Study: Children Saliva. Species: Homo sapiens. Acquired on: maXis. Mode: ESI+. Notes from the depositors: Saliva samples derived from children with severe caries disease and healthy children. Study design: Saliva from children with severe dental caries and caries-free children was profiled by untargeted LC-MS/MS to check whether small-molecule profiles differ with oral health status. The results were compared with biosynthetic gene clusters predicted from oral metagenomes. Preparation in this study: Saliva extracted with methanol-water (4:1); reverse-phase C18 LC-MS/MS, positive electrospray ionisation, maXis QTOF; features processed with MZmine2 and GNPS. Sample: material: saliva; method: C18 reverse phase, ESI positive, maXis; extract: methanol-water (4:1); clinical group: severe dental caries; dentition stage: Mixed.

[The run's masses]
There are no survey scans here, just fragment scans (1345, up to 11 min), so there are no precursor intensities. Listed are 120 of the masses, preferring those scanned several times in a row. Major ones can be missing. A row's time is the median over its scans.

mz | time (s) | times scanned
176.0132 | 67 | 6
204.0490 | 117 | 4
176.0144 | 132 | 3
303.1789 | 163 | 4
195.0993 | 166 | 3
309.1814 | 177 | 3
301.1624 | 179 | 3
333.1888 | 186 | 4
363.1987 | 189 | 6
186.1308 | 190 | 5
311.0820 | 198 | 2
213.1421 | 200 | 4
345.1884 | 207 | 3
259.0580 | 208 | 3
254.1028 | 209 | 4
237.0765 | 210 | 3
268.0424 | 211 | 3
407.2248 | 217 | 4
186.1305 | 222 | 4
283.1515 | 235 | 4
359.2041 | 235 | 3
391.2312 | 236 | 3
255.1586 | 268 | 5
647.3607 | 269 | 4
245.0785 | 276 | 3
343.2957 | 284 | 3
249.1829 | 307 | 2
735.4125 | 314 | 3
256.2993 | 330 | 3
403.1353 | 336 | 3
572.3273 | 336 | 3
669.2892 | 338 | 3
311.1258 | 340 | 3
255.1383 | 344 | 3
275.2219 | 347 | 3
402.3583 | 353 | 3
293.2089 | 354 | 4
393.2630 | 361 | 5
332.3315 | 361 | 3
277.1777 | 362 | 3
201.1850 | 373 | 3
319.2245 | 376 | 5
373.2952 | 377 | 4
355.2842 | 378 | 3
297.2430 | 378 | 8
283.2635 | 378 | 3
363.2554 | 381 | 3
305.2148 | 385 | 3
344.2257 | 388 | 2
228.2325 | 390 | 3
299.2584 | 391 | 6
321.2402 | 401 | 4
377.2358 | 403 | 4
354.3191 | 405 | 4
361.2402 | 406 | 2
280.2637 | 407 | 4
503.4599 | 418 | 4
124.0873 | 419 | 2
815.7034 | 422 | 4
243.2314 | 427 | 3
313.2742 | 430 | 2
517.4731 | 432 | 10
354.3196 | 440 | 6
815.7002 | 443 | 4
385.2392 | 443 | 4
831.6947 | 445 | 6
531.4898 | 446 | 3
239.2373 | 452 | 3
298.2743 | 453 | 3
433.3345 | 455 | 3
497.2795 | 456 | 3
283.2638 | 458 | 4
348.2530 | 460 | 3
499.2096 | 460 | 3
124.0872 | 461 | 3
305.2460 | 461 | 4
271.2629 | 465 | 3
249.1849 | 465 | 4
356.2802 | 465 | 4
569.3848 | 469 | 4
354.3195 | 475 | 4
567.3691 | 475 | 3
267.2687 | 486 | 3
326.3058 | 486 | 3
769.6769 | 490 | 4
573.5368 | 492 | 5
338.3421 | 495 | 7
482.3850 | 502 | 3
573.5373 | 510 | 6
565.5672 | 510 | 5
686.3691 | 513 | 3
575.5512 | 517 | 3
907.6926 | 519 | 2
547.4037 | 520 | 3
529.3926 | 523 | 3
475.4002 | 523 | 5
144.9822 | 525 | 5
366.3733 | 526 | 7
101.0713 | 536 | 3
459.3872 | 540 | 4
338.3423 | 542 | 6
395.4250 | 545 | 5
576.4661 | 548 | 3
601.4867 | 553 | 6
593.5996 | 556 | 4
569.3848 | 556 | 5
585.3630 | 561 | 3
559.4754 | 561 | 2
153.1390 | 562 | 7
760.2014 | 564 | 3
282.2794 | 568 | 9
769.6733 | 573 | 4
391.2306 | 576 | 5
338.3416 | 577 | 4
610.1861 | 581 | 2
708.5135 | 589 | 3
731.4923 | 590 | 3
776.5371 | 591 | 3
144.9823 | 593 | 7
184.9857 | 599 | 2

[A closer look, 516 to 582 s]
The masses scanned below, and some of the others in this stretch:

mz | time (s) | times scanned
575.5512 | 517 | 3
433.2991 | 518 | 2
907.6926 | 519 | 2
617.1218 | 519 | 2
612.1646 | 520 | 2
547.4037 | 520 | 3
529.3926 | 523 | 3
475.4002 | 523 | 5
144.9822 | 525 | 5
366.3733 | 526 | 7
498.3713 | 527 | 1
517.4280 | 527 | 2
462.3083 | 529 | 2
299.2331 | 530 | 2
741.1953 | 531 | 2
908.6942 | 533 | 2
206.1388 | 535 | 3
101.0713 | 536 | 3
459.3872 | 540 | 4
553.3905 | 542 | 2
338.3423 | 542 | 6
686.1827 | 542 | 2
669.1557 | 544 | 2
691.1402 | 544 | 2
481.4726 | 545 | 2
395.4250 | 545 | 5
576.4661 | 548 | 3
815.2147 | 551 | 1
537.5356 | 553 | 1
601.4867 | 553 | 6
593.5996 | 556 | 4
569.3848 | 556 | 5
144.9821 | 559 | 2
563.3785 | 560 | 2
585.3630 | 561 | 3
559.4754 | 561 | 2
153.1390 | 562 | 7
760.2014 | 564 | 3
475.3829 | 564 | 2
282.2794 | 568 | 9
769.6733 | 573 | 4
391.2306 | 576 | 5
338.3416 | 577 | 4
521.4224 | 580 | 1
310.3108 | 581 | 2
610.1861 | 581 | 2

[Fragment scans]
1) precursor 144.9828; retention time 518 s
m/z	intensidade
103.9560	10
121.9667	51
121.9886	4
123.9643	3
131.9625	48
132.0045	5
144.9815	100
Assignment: Likely inorganic or metal-containing ion. Estimated probability 0.80.

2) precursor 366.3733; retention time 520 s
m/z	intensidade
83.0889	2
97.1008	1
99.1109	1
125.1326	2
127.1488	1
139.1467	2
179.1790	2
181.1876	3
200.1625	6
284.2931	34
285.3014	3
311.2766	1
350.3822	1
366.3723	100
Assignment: Tentative composition C24H48NO+. Estimated probability 0.83.
Assigned peaks:
  97.1008 = C7H13+
  125.1326 = C9H17+
  127.1488 = C9H19+
  179.1790 = C13H23+
  284.2931 = C18H38NO+ (loss of C6H10)
  366.3723 = C24H48NO+ (precursor)

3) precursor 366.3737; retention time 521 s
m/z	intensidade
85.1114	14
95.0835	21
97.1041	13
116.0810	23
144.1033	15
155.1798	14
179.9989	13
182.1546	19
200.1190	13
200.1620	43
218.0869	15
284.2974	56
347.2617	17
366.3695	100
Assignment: By mass alone: 155.1798 C11H23+, 116.0810 C4H10N3O+. No confident formula. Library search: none.

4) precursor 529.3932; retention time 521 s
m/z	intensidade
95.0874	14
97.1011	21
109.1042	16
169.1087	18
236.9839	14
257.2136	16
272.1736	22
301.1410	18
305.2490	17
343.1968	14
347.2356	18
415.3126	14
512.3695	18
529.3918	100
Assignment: Tentative composition C30H57O5S+. Another ion of the same compound would help confirm this.

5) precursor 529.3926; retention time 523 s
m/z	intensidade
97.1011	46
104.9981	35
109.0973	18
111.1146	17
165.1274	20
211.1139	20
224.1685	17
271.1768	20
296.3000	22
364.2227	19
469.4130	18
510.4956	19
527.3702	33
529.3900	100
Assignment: Tentative composition C30H57O5S+. Another ion of the same compound would help confirm this. Some main peaks are unassigned, so the spectrum may be mixed.

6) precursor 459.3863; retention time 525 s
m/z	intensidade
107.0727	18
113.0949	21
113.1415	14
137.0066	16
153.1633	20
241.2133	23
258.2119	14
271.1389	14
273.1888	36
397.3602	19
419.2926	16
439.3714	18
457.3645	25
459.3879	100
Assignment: By mass alone: 153.1633 C11H21+. No confident formula. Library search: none.

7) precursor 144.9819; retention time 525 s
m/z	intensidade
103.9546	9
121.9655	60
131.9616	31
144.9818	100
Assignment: Likely inorganic or metal-containing ion. Estimated probability 0.80.

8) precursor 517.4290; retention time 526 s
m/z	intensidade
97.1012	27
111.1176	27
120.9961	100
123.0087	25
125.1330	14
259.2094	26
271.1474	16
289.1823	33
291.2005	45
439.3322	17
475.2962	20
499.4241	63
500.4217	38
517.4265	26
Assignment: Tentative composition C33H57O4+. This scan alone may not settle the call.

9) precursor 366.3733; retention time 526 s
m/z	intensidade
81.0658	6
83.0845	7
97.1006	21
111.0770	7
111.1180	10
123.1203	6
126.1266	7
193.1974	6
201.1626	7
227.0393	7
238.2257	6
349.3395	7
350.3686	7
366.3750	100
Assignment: Tentative composition C24H48NO+.

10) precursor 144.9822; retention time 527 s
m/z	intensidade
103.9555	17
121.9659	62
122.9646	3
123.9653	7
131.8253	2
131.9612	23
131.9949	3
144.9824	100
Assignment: Probably not a sample metabolite as such: iron adduct ion, FeC3H7NO2+. This scan alone may not settle the call. Estimated probability 0.91.

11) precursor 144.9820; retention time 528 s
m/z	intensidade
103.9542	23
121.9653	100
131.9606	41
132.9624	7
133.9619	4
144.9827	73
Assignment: Likely inorganic or metal-containing ion. Estimated probability 0.80.

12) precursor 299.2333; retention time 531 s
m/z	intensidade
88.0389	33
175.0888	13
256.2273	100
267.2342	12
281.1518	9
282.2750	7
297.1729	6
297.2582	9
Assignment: Precursor loses HNCO to 256.2273. By mass alone: 88.0389 C3H6NO2+. Tentative formulas, best first: C16H31N2O3+, score 0.31. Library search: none.

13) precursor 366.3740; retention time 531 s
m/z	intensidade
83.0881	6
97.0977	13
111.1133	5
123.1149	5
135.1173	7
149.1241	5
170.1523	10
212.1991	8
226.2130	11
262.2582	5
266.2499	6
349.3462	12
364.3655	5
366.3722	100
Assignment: Tentative composition C24H48NO+.

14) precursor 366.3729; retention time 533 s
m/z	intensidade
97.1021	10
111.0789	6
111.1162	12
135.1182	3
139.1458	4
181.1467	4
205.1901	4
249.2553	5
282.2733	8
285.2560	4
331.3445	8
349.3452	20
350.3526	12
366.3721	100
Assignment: Probably FA 24:1 amide, C24H47NO, as [M+H]+.

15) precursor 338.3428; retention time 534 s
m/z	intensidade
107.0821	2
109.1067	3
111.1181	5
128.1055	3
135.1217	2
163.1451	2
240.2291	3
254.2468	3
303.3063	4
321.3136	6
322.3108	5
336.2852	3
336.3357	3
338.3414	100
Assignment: A weak lead: FA 22:1 amide, C22H43NO, [M+H]+.

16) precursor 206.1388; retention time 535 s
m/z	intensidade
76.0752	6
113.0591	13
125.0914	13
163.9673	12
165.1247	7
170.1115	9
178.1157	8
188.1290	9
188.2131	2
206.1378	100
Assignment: Ion formula C9H20NO4+; adduct and structure open.

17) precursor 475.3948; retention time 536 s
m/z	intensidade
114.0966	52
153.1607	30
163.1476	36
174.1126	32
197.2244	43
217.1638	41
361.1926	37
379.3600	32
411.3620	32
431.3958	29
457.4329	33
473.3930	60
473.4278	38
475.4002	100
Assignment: By mass alone: 163.1476 C12H19+. No confident formula. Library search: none.

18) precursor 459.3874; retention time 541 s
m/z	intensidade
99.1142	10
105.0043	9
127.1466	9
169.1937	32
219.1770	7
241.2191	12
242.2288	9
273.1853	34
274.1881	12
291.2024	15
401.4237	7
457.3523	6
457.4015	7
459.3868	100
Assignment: Tentative composition C27H55O3S+. This scan alone may not settle the call.

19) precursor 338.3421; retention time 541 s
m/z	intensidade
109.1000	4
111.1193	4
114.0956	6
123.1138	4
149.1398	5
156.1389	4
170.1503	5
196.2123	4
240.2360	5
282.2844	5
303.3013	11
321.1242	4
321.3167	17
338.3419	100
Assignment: Probably FA 22:1 amide, C22H43NO, as [M+H]+.

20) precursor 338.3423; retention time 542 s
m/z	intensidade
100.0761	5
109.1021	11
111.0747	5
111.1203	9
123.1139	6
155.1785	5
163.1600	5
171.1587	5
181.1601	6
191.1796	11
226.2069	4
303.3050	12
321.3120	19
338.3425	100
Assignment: Ion formula C22H44NO+; adduct and structure open.

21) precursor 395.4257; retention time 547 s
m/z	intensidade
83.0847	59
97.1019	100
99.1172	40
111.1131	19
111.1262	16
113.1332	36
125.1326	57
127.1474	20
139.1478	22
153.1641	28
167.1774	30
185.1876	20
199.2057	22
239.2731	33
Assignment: Tentative composition C27H55O+. Estimated probability 0.81.
Chance of each structure:
  2-cyclohexyl-3,3,4,4,7,9,9,12-octamethyltridecan-1-ol, CC(C)CCC(C)(C)CC(C)CCC(C)(C)C(C)(C)C(CO)C1CCCCC1 as [M+H]+: 0.38
  heptacos-18-en-6-ol, CCCCCCCCC=CCCCCCCCCCCCC(O)CCCCC as [M+H]+: 0.06
  CCC(C)(CCCCCCC(C)C)COC1(C)CCCCCC(C(C)C)CC1 as [M+H]+: 0.05
  heptacosane-6,8-diol, CCCCCCCCCCCCCCCCCCCC(O)CC(O)CCCCC as [M+H-H2O]+: 0.03
  other: 0.48
Assigned peaks:
  83.0847 = C6H11+
  97.1019 = C7H13+
  99.1172 = C7H15+
  113.1332 = C8H17+
  125.1326 = C9H17+
  127.1474 = C9H19+
  139.1478 = C10H19+
  153.1641 = C11H21+
  199.2057 = C13H27O+
  239.2731 = C17H35+

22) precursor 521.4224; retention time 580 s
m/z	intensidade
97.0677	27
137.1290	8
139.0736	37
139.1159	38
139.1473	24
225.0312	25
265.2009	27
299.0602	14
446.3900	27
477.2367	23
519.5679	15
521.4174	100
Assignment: Precursor loses C2H5NO2 to 446.3900. By mass alone: 139.1473 C10H19+. No confident formula. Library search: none.

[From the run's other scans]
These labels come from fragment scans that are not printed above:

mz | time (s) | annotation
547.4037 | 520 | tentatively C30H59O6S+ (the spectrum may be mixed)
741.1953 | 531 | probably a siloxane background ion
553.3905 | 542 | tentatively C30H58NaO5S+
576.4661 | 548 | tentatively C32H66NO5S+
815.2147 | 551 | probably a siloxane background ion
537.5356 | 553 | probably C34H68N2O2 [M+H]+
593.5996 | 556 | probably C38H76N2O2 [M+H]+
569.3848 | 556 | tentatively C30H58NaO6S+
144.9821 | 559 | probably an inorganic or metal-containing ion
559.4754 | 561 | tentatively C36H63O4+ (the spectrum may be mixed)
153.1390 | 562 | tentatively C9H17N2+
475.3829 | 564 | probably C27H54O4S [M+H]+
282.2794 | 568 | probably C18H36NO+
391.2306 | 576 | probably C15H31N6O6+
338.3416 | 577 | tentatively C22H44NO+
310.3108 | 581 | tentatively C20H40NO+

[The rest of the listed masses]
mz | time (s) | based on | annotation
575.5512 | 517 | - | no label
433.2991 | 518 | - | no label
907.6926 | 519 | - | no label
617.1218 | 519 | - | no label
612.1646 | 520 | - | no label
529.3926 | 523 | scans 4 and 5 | tentatively C30H57O5S+
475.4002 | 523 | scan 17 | no label
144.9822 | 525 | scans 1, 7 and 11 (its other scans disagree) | probably an inorganic or metal-containing ion
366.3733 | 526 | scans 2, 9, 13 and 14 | likely FA 24:1 amide, C24H47NO [M+H]+, usually a lab contaminant
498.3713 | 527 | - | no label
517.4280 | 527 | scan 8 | tentatively C33H57O4+
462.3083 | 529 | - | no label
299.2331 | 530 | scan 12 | no label
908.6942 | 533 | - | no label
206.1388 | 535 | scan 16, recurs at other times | probably C9H20NO4+ (perhaps background, or a peak's tail)
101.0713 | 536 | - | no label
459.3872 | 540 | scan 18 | tentatively C27H55O3S+
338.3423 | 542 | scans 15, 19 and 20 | likely FA 22:1 amide, C22H43NO [M+H]+, usually a lab contaminant
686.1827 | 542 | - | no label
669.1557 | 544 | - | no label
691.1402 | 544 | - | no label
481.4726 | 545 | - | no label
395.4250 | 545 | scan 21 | tentatively C27H55O+
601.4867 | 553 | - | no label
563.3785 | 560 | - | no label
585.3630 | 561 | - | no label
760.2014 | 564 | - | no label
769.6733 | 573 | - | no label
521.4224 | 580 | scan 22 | no label
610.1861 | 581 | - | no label